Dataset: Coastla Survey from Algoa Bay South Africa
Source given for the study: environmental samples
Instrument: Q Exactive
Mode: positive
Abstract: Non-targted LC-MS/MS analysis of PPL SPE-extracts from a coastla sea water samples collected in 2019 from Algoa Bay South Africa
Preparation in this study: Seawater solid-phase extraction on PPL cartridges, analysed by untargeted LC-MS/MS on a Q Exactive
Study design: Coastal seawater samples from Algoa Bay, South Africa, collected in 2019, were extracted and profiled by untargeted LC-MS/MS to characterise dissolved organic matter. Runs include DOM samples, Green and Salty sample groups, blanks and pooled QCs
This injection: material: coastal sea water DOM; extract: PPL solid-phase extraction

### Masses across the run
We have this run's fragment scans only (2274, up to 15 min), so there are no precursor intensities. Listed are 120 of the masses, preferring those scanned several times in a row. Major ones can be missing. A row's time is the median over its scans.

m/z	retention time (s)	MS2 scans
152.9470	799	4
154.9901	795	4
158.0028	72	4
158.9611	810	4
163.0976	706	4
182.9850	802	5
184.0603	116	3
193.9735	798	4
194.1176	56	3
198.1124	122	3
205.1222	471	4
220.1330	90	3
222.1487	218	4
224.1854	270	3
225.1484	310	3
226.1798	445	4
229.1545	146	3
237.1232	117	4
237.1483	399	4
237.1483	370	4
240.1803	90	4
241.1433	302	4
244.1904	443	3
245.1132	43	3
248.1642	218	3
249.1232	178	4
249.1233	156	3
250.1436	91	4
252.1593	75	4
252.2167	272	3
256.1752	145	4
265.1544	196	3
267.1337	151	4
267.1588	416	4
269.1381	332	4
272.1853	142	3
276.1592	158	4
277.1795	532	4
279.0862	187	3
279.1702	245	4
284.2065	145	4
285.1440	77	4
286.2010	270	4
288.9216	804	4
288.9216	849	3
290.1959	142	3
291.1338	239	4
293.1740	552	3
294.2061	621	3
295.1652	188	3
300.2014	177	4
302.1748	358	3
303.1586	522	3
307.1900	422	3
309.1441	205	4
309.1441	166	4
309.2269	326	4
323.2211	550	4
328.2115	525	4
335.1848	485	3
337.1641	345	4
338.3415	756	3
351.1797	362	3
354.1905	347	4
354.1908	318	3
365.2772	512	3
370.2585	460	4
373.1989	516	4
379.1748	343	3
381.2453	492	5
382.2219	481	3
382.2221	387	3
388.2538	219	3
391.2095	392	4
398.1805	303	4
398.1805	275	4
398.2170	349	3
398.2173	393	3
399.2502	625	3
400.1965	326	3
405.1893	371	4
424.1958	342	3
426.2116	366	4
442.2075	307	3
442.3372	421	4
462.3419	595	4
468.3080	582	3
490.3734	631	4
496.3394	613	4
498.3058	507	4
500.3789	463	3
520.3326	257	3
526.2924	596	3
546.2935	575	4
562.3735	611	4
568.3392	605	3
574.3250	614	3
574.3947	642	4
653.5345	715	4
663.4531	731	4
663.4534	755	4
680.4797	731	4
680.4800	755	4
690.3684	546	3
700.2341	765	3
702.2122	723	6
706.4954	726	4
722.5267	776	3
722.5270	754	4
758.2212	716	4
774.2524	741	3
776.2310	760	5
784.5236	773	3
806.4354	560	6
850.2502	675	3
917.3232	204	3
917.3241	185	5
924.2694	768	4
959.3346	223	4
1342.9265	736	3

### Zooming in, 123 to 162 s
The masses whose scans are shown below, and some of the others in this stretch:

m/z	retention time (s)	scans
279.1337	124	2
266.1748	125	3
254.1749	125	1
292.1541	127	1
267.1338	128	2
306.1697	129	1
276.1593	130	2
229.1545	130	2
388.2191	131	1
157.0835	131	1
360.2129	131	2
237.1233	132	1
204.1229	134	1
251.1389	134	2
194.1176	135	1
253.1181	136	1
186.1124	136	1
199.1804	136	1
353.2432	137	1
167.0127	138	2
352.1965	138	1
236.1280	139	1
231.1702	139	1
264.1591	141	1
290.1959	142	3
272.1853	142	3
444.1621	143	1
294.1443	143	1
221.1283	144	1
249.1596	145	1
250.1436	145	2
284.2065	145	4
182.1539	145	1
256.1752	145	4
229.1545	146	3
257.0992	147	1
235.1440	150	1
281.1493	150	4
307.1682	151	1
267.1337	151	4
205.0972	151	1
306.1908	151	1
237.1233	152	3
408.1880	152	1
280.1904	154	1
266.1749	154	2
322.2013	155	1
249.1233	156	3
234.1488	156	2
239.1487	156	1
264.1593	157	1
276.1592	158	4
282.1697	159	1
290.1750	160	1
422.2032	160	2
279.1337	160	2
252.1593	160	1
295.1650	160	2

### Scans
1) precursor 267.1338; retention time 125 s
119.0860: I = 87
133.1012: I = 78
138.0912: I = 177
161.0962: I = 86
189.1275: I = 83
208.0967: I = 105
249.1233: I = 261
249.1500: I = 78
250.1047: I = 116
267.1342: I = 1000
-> Ion formula probably C13H19N2O4+. Estimated probability 0.63.
Peak formulas, by exact mass: 119.0860: C9H11+ | 138.0912: C8H12NO+ | 161.0962: C11H13O+ | 208.0967: C11H14NO3+ | 249.1233: C13H17N2O3+ | 267.1342: C13H19N2O4+ precursor

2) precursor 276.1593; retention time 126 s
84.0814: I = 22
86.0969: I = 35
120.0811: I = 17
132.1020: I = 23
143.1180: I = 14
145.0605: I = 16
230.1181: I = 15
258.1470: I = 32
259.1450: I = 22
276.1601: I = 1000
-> Ion C16H22NO3+, likely [M+H]+ of C16H21NO3; structure open. Estimated probability 0.82.
Peak formulas, by exact mass: 84.0814: C5H10N+ | 86.0969: C5H12N+ | 120.0811: C8H10N+ | 132.1020: C6H14NO2+ | 230.1181: C14H16NO2+ | 276.1601: C16H22NO3+ precursor

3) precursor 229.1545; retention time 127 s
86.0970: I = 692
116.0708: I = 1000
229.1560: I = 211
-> [M+H]+ of C11H20N2O3; a weak lead is H-Ile-Pro-OH, CCC(C)C(N)C(=O)N1CCCC1C(=O)O or something close to it. Estimated probability 0.50. Class: Carboxylic acids and derivatives.
Peak formulas, by exact mass: 86.0970: C5H12N+ | 116.0708: C5H10NO2+ | 229.1560: C11H21N2O3+ precursor
Ranked candidates for C11H20N2O3 [M+H]+: H-Ile-Pro-OH, CCC(C)C(N)C(=O)N1CCCC1C(=O)O: 18% | Leucylproline, CC(C)CC(N)C(=O)N1CCCC1C(=O)O: 14% | not listed: 68%

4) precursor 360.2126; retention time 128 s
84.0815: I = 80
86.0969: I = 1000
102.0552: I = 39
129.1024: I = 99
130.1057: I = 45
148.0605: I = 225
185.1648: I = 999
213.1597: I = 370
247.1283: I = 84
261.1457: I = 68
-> Ion C16H30N3O6+, likely [M+H]+ of C16H29N3O6; structure open. Estimated probability 1.00. Class: Polypeptides.
Peak formulas, by exact mass: 84.0815: C5H10N+ | 86.0969: C5H12N+ | 129.1024: C6H13N2O+ | 148.0605: C5H10NO4+ | 185.1648: C10H21N2O+ | 213.1597: C11H21N2O2+ | 261.1457: C11H21N2O5+
Ranked candidates for C16H29N3O6 [M+H]+: Leu-Val-Glu, CC(C)CC(N)C(=O)NC(C(=O)NC(CCC(=O)O)C(=O)O)C(C)C: 18% | Ile-Val-Glu, CCC(C)C(N)C(=O)NC(C(=O)NC(CCC(=O)O)C(=O)O)C(C)C: 9% | Val-Leu-Glu, CC(C)CC(NC(=O)C(N)C(C)C)C(=O)NC(CCC(=O)O)C(=O)O: 4% | not listed: 69%

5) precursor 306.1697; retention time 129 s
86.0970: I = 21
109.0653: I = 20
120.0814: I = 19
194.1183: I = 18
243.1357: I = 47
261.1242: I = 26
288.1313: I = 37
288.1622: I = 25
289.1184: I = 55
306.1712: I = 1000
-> Ion formula probably C17H24NO4+. Estimated probability 0.84.
Peak formulas, by exact mass: 86.0970: C5H12N+ | 109.0653: C7H9O+ | 120.0814: C8H10N+ | 194.1183: C11H16NO2+ | 306.1712: C17H24NO4+ precursor

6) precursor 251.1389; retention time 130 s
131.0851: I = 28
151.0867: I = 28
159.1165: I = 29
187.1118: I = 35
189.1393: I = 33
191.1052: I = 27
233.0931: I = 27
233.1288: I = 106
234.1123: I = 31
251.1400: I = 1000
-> The ion is C13H19N2O3+. Estimated probability 1.00.
Peak formulas, by exact mass: 131.0851: C10H11+ | 151.0867: C8H11N2O+ | 159.1165: C12H15+ | 189.1393: C12H17N2+ | 233.1288: C13H17N2O2+ | 234.1123: C13H16NO3+ | 251.1400: C13H19N2O3+ precursor

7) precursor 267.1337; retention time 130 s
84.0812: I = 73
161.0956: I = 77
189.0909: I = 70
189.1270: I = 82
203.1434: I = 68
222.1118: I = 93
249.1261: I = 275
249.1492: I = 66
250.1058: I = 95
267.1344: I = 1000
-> The ion is C13H19N2O4+. This scan alone may not settle the call. Estimated probability 0.95.
Peak formulas, by exact mass: 84.0812: C5H10N+ | 161.0956: C11H13O+ | 189.0909: C12H13O2+ | 267.1344: C13H19N2O4+ precursor

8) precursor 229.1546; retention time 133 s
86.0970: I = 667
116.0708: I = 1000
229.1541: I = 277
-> [M+H]+ of C11H20N2O3; a weak lead is H-Ile-Pro-OH, CCC(C)C(N)C(=O)N1CCCC1C(=O)O or something close to it. Estimated probability 0.51. Class: Carboxylic acids and derivatives.
Peak formulas, by exact mass: 86.0970: C5H12N+ | 116.0708: C5H10NO2+ | 229.1541: C11H21N2O3+ precursor
Ranked candidates for C11H20N2O3 [M+H]+: H-Ile-Pro-OH, CCC(C)C(N)C(=O)N1CCCC1C(=O)O: 18% | Leucylproline, CC(C)CC(N)C(=O)N1CCCC1C(=O)O: 14% | not listed: 68%

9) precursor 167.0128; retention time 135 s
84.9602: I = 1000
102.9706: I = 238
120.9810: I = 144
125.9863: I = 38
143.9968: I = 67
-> Likely inorganic or metal-containing ion. Estimated probability 0.80.

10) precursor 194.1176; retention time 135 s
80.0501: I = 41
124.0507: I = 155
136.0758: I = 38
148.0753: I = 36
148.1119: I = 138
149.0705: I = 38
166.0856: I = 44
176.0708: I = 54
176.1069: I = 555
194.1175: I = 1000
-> Ion C11H16NO2+, likely [M+H]+ of C11H15NO2; structure open. Estimated probability 0.88.
Peak formulas, by exact mass: 80.0501: C5H6N+ | 136.0758: C8H10NO+ | 148.0753: C9H10NO+ | 148.1119: C10H14N+ | 176.1069: C11H14NO+ | 194.1175: C11H16NO2+ precursor

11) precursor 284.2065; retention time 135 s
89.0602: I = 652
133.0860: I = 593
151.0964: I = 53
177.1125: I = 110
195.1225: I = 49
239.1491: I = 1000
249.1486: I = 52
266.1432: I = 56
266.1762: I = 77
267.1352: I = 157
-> Ion C12H30NO6+, likely [M+NH4]+ of C12H26O6; structure open. Estimated probability 0.89. Class: Organooxygen compounds.
Peak formulas, by exact mass: 89.0602: C4H9O2+ | 151.0964: C6H15O4+ | 195.1225: C8H19O5+ | 239.1491: C10H23O6+
Ranked candidates for C12H26O6 [M+NH4]+: 3,6,9,12,15-Pentaoxaheptadecan-1-ol, CCOCCOCCOCCOCCOCCO: 41% | not listed: 59%

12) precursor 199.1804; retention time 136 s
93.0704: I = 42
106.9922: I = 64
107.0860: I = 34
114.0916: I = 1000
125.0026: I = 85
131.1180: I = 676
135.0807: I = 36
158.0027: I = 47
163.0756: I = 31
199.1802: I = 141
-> Ion C11H23N2O+, likely [M+H]+ of C11H22N2O; structure open. Estimated probability 0.94.
Peak formulas, by exact mass: 93.0704: C7H9+ | 114.0916: C6H12NO+ | 131.1180: C6H15N2O+ | 199.1802: C11H23N2O+ precursor
Ranked candidates for C11H22N2O [M+H]+: CC(=O)NCCCCNC1CCCC1: 16% | not listed: 84%

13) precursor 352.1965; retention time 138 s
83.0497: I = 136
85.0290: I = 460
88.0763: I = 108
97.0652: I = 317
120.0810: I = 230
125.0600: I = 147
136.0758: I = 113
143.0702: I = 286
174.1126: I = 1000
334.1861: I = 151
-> Ion formula probably C15H30NO8+. Estimated probability 0.90.
Peak formulas, by exact mass: 83.0497: C5H7O+ | 85.0290: C4H5O2+ | 88.0763: C4H10NO+ | 97.0652: C6H9O+ | 120.0810: C8H10N+ | 125.0600: C7H9O2+ | 136.0758: C8H10NO+ | 143.0702: C7H11O3+ | 174.1126: C8H16NO3+ | 334.1861: C15H28NO7+

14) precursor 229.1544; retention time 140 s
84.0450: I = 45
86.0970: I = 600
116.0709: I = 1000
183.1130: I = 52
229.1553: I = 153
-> [M+H]+ of C11H20N2O3; a weak lead is H-Ile-Pro-OH, CCC(C)C(N)C(=O)N1CCCC1C(=O)O or something close to it. Estimated probability 0.51. Class: Carboxylic acids and derivatives.
Peak formulas, by exact mass: 84.0450: C4H6NO+ | 86.0970: C5H12N+ | 116.0709: C5H10NO2+ | 183.1130: C9H15N2O2+ | 229.1553: C11H21N2O3+ precursor
Ranked candidates for C11H20N2O3 [M+H]+: H-Ile-Pro-OH, CCC(C)C(N)C(=O)N1CCCC1C(=O)O: 18% | Leucylproline, CC(C)CC(N)C(=O)N1CCCC1C(=O)O: 14% | not listed: 68%

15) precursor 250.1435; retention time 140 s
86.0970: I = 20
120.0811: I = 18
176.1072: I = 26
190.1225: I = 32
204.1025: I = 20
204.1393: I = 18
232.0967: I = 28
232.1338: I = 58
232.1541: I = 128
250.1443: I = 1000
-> The ion is C14H20NO3+. Estimated probability 0.94.
Peak formulas, by exact mass: 86.0970: C5H12N+ | 120.0811: C8H10N+ | 176.1072: C11H14NO+ | 190.1225: C12H16NO+ | 204.1025: C12H14NO2+ | 204.1393: C13H18NO+ | 232.1338: C14H18NO2+ | 250.1443: C14H20NO3+ precursor

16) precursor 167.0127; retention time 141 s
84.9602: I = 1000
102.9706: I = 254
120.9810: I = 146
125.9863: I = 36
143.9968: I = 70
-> Likely inorganic or metal-containing ion. Estimated probability 0.80.

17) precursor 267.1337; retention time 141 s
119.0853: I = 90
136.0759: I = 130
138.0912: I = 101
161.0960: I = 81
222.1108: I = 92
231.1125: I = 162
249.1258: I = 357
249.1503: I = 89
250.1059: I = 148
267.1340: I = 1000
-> Ion formula probably C13H19N2O4+. Estimated probability 0.89.
Peak formulas, by exact mass: 119.0853: C9H11+ | 136.0759: C8H10NO+ | 138.0912: C8H12NO+ | 161.0960: C11H13O+ | 231.1125: C13H15N2O2+ | 267.1340: C13H19N2O4+ precursor

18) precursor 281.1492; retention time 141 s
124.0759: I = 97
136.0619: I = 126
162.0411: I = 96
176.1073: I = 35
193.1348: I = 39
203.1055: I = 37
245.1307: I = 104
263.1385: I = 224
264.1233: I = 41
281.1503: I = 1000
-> Ion formula probably C14H21N2O4+.

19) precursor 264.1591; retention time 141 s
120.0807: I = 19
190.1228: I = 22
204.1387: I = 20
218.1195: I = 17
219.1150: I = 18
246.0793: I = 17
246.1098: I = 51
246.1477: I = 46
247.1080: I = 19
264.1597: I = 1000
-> Ion C15H22NO3+, likely [M+H]+ of C15H21NO3; structure open. Estimated probability 0.82.
Peak formulas, by exact mass: 120.0807: C8H10N+ | 190.1228: C12H16NO+ | 204.1387: C13H18NO+ | 264.1597: C15H22NO3+ precursor

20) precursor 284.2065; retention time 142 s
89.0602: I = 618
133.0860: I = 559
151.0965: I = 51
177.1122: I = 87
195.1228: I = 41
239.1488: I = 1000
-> Tentatively 3,6,9,12,15-Pentaoxaheptadecan-1-ol, CCOCCOCCOCCOCCOCCO (C12H26O6, [M+NH4]+). Estimated probability 0.55. Class: Organooxygen compounds.
Peak formulas, by exact mass: 89.0602: C4H9O2+ | 151.0965: C6H15O4+ | 195.1228: C8H19O5+ | 239.1488: C10H23O6+
Ranked candidates for C12H26O6 [M+NH4]+: 3,6,9,12,15-Pentaoxaheptadecan-1-ol, CCOCCOCCOCCOCCOCCO: 55% | not listed: 45%

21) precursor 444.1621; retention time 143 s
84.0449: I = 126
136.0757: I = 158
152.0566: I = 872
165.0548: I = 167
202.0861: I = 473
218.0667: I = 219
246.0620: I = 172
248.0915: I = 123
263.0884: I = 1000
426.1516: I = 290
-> Ion C19H22N7O6+, likely [M+H]+ of C19H21N7O6; structure open. Estimated probability 0.93. Class: Carboxylic acids and derivatives.
Peak formulas, by exact mass: 84.0449: C4H6NO+ | 136.0757: C8H10NO+ | 165.0548: C9H9O3+ | 202.0861: C12H12NO2+ | 218.0667: C8H12NO6+ | 246.0620: C10H8N5O3+ | 248.0915: C13H14NO4+ | 263.0884: C10H11N6O3+

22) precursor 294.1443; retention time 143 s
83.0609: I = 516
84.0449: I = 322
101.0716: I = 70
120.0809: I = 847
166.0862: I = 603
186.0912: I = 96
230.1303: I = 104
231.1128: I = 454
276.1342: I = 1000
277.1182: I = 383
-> [M+H]+ of C14H19N3O4; a weak lead is Gln-Phe, NC(=O)CCC(N)C(=O)NC(Cc1ccccc1)C(=O)O or something close to it. Estimated probability 0.68. Class: Carboxylic acids and derivatives.
Peak formulas, by exact mass: 83.0609: C4H7N2+ | 84.0449: C4H6NO+ | 101.0716: C4H9N2O+ | 120.0809: C8H10N+ | 166.0862: C9H12NO2+ | 186.0912: C12H12NO+ | 230.1303: C13H16N3O+ | 231.1128: C13H15N2O2+ | 276.1342: C14H18N3O3+ | 277.1182: C14H17N2O4+

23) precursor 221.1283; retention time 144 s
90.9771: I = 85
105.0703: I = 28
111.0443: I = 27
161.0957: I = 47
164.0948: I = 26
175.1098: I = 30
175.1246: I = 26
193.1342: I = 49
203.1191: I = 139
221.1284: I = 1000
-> Ion formula probably C12H17N2O2+. Estimated probability 0.87.
Peak formulas, by exact mass: 105.0703: C8H9+ | 111.0443: C6H7O2+ | 161.0957: C11H13O+ | 164.0948: C9H12N2O+• | 193.1342: C11H17N2O+ | 203.1191: C12H15N2O+ | 221.1284: C12H17N2O2+ precursor

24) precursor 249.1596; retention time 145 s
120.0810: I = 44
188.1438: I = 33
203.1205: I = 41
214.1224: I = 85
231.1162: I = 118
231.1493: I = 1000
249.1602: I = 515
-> Ion C14H21N2O2+, likely [M+H]+ of C14H20N2O2; structure open. Estimated probability 0.71.
Peak formulas, by exact mass: 120.0810: C8H10N+ | 214.1224: C14H16NO+ | 231.1493: C14H19N2O+ | 249.1602: C14H21N2O2+ precursor

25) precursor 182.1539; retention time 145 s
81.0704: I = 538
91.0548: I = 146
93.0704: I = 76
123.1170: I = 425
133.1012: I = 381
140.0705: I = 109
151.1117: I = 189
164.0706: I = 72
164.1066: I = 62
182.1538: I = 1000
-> The ion is C11H20NO+. Estimated probability 1.00.
Peak formulas, by exact mass: 81.0704: C6H9+ | 91.0548: C7H7+ | 93.0704: C7H9+ | 123.1170: C9H15+ | 151.1117: C10H15O+ | 182.1538: C11H20NO+ precursor

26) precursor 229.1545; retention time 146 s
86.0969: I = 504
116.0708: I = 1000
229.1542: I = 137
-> [M+H]+ of C11H20N2O3; a weak lead is H-Ile-Pro-OH, CCC(C)C(N)C(=O)N1CCCC1C(=O)O or something close to it. Estimated probability 0.51. Class: Carboxylic acids and derivatives.
Peak formulas, by exact mass: 86.0969: C5H12N+ | 116.0708: C5H10NO2+ | 229.1542: C11H21N2O3+ precursor
Ranked candidates for C11H20N2O3 [M+H]+: H-Ile-Pro-OH, CCC(C)C(N)C(=O)N1CCCC1C(=O)O: 18% | Leucylproline, CC(C)CC(N)C(=O)N1CCCC1C(=O)O: 14% | not listed: 68%

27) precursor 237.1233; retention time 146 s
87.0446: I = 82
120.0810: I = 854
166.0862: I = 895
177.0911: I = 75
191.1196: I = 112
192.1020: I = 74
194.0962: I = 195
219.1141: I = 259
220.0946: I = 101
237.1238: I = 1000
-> [M+H]+ of C12H16N2O3; a weak lead is Ala-phe, CC(N)C(=O)NC(Cc1ccccc1)C(=O)O or something close to it. Estimated probability 0.52.
Peak formulas, by exact mass: 87.0446: C4H7O2+ | 120.0810: C8H10N+ | 166.0862: C9H12NO2+ | 177.0911: C11H13O2+ | 192.1020: C11H14NO2+ | 219.1141: C12H15N2O2+ | 237.1238: C12H17N2O3+ precursor

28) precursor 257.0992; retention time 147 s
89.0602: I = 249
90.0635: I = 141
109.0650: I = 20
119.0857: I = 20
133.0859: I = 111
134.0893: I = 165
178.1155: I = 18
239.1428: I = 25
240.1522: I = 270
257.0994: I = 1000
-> The ion is C10H18NaO6+. Another ion of the same compound would help confirm this.

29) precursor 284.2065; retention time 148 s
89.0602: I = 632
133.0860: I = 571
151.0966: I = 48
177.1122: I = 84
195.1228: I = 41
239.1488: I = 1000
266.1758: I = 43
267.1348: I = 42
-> Tentatively 3,6,9,12,15-Pentaoxaheptadecan-1-ol, CCOCCOCCOCCOCCOCCO (C12H26O6, [M+NH4]+). Estimated probability 0.54. Class: Organooxygen compounds.
Peak formulas, by exact mass: 89.0602: C4H9O2+ | 151.0966: C6H15O4+ | 195.1228: C8H19O5+ | 239.1488: C10H23O6+
Ranked candidates for C12H26O6 [M+NH4]+: 3,6,9,12,15-Pentaoxaheptadecan-1-ol, CCOCCOCCOCCOCCOCCO: 54% | not listed: 46%

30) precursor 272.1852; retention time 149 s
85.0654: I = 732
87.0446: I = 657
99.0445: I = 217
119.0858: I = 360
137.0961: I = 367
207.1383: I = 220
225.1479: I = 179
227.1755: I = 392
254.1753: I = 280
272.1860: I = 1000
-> Ion formula probably C14H26NO4+. Estimated probability 0.82.
Peak formulas, by exact mass: 85.0654: C5H9O+ | 87.0446: C4H7O2+ | 99.0445: C5H7O2+ | 119.0858: C9H11+ | 137.0961: C9H13O+ | 207.1383: C13H19O2+ | 254.1753: C14H24NO3+ | 272.1860: C14H26NO4+ precursor

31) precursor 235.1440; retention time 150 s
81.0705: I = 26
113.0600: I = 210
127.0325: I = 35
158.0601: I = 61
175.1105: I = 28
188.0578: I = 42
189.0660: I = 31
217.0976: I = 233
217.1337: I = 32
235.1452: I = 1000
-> Ion formula probably C13H19N2O2+.

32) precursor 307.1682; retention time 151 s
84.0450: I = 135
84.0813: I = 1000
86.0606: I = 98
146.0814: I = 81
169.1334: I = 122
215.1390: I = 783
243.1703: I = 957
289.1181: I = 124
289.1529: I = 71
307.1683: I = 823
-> Ranked ion formulas (unconfirmed): C13H27N2O4S+, score 0.59. Top candidate: [M+H]+ of C13H26N2O4S. Assuming C13H27N2O4S+: fragment formulas: 243.1703 C12H23N2O3+, 215.1390 C10H19N2O3+, 169.1334 C9H17N2O+, 146.0814 C6H12NO3+, 86.0606 C4H8NO+, 84.0813 C5H10N+, 84.0450 C4H6NO+.

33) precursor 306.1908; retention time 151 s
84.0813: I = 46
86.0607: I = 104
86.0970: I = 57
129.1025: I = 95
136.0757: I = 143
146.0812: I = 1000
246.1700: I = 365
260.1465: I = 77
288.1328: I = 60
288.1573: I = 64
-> Ranked ion formulas (unconfirmed): C14H28NO6+, score 0.70. Mass differences fit C2H4O2 to 246.1700. Small ions: 146.0812 C6H12NO3+, 86.0970 C5H12N+, 86.0607 C4H8NO+.

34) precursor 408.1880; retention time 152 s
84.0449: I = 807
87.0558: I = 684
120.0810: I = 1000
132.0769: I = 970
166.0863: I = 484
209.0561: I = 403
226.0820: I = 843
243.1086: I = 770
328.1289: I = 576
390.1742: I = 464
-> Likely Asn-Gln-Phe, NC(=O)CCC(NC(=O)C(N)CC(N)=O)C(=O)NC(Cc1ccccc1)C(=O)O or a close isomer (C18H25N5O6, [M+H]+). Estimated probability 0.74. Class: Polypeptides.
Peak formulas, by exact mass: 84.0449: C4H6NO+ | 87.0558: C3H7N2O+ | 120.0810: C8H10N+ | 132.0769: C4H10N3O2+ | 166.0863: C9H12NO2+ | 209.0561: C9H9N2O4+ | 226.0820: C9H12N3O4+ | 243.1086: C9H15N4O4+ | 328.1289: C17H18N3O4+

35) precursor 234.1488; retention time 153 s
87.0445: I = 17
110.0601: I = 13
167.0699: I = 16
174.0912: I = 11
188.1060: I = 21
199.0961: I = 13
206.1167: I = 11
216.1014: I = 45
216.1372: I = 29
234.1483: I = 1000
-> The ion is C14H20NO2+.

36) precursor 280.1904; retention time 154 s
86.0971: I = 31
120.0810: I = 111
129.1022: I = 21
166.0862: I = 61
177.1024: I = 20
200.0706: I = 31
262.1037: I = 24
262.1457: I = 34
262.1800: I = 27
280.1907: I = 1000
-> The ion is C16H26NO3+. Estimated probability 0.97.
Peak formulas, by exact mass: 86.0971: C5H12N+ | 120.0810: C8H10N+ | 166.0862: C9H12NO2+ | 262.1800: C16H24NO2+ | 280.1907: C16H26NO3+ precursor

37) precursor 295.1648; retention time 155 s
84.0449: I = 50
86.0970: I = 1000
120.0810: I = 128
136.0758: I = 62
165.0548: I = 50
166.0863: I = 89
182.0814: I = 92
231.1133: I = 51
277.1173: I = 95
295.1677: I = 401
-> [M+H]+ of C15H22N2O4; a weak lead is H-Leu-Tyr-OH, CC(C)CC(N)C(=O)NC(Cc1ccc(O)cc1)C(=O)O or something close to it. Estimated probability 0.54. Class: Carboxylic acids and derivatives.
Peak formulas, by exact mass: 84.0449: C4H6NO+ | 86.0970: C5H12N+ | 120.0810: C8H10N+ | 136.0758: C8H10NO+ | 165.0548: C9H9O3+ | 166.0863: C9H12NO2+ | 182.0814: C9H12NO3+ | 231.1133: C13H15N2O2+ | 295.1677: C15H23N2O4+ precursor

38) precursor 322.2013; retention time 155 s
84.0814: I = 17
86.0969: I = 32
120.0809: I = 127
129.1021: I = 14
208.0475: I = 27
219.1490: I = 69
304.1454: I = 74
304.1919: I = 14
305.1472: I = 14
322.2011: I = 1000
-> The ion is C18H28NO4+. This scan alone may not settle the call.

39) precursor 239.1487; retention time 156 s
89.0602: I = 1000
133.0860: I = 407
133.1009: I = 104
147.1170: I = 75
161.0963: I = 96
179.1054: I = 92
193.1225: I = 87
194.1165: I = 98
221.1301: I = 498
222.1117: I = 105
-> Small ions: 89.0602 C4H9O2+.

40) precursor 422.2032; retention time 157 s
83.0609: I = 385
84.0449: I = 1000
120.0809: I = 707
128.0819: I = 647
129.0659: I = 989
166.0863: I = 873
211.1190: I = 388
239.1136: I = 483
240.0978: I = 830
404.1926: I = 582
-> Likely Gln-Gln-Phe, NC(=O)CCC(N)C(=O)NC(CCC(N)=O)C(=O)NC(Cc1ccccc1)C(=O)O or a close isomer (C19H27N5O6, [M+H]+). Estimated probability 0.72.
Peak formulas, by exact mass: 83.0609: C4H7N2+ | 84.0449: C4H6NO+ | 120.0809: C8H10N+ | 128.0819: C5H10N3O+ | 129.0659: C5H9N2O2+ | 166.0863: C9H12NO2+ | 239.1136: C10H15N4O3+ | 240.0978: C10H14N3O4+ | 404.1926: C19H26N5O5+

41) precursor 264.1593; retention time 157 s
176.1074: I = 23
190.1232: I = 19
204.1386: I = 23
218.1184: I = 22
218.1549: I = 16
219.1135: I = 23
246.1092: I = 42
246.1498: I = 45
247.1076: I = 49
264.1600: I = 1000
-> Ion C15H22NO3+, likely [M+H]+ of C15H21NO3; structure open. Estimated probability 0.81.
Peak formulas, by exact mass: 176.1074: C11H14NO+ | 190.1232: C12H16NO+ | 204.1386: C13H18NO+ | 218.1184: C13H16NO2+ | 218.1549: C14H20NO+ | 246.1498: C15H20NO2+ | 264.1600: C15H22NO3+ precursor

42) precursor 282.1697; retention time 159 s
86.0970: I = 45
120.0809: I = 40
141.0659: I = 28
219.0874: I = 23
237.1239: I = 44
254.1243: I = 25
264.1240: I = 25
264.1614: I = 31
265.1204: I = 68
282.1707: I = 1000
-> The ion is C15H24NO4+. Estimated probability 0.97.
Peak formulas, by exact mass: 86.0970: C5H12N+ | 120.0809: C8H10N+ | 282.1707: C15H24NO4+ precursor

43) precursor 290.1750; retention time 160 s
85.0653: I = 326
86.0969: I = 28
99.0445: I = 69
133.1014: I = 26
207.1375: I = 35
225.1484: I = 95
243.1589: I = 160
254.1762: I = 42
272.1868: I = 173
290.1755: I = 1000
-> Ion formula probably C17H24NO3+. Estimated probability 0.65.
Peak formulas, by exact mass: 85.0653: C5H9O+ | 86.0969: C5H12N+ | 99.0445: C5H7O2+ | 207.1375: C13H19O2+ | 225.1484: C13H21O3+ | 290.1755: C17H24NO3+ precursor

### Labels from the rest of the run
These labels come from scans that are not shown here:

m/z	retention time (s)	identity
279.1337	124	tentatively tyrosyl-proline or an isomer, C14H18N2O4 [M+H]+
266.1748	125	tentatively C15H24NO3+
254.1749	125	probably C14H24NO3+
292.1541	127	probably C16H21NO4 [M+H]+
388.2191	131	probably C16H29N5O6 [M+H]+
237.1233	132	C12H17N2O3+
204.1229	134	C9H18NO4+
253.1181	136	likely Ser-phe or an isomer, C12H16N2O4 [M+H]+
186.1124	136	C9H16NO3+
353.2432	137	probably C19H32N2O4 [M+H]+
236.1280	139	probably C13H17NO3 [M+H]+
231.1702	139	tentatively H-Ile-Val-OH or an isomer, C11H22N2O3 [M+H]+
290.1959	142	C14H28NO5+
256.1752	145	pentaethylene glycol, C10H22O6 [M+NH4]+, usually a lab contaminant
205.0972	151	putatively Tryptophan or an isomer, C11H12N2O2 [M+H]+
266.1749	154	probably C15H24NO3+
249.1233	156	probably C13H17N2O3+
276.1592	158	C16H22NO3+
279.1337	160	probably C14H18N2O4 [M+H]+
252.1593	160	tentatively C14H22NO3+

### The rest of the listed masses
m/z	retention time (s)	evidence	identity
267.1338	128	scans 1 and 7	tentatively C13H19N2O4+
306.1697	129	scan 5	tentatively C17H24NO4+
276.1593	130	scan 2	probably C16H21NO3 [M+H]+
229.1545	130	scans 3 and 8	tentatively H-Ile-Pro-OH or an isomer, C11H20N2O3 [M+H]+
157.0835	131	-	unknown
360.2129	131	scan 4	probably C16H29N3O6 [M+H]+
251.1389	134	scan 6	C13H19N2O3+
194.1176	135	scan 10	probably C11H15NO2 [M+H]+
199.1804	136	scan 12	probably C11H22N2O [M+H]+
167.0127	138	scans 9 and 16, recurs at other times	probably an inorganic or metal-containing ion (perhaps background, or a peak's tail)
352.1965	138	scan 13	tentatively C15H30NO8+
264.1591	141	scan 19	probably C15H21NO3 [M+H]+
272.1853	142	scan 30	tentatively C14H26NO4+
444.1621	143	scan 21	probably C19H21N7O6 [M+H]+
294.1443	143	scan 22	tentatively Gln-Phe or an isomer, C14H19N3O4 [M+H]+
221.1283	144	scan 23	tentatively C12H17N2O2+
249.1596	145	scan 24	probably C14H20N2O2 [M+H]+
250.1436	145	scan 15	C14H20NO3+
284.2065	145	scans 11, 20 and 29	tentatively 3,6,9,12,15-Pentaoxaheptadecan-1-ol, C12H26O6 [M+NH4]+, usually a lab contaminant
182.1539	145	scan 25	C11H20NO+
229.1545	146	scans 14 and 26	tentatively H-Ile-Pro-OH or an isomer, C11H20N2O3 [M+H]+
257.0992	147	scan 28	probably C10H18NaO6+
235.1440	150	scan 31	tentatively C13H19N2O2+
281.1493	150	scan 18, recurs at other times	tentatively C14H21N2O4+ (perhaps background, or a peak's tail)
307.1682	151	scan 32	unknown
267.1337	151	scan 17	tentatively C13H19N2O4+
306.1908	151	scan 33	unknown
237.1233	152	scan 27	tentatively Ala-phe or an isomer, C12H16N2O3 [M+H]+
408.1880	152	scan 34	likely Asn-Gln-Phe or an isomer, C18H25N5O6 [M+H]+
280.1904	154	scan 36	C16H26NO3+
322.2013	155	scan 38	probably C18H28NO4+
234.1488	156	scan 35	probably C14H20NO2+
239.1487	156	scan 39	unknown
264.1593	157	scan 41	probably C15H21NO3 [M+H]+
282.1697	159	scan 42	C15H24NO4+
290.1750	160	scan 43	tentatively C17H24NO3+
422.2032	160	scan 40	likely Gln-Gln-Phe or an isomer, C19H27N5O6 [M+H]+
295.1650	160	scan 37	tentatively H-Leu-Tyr-OH or an isomer, C15H22N2O4 [M+H]+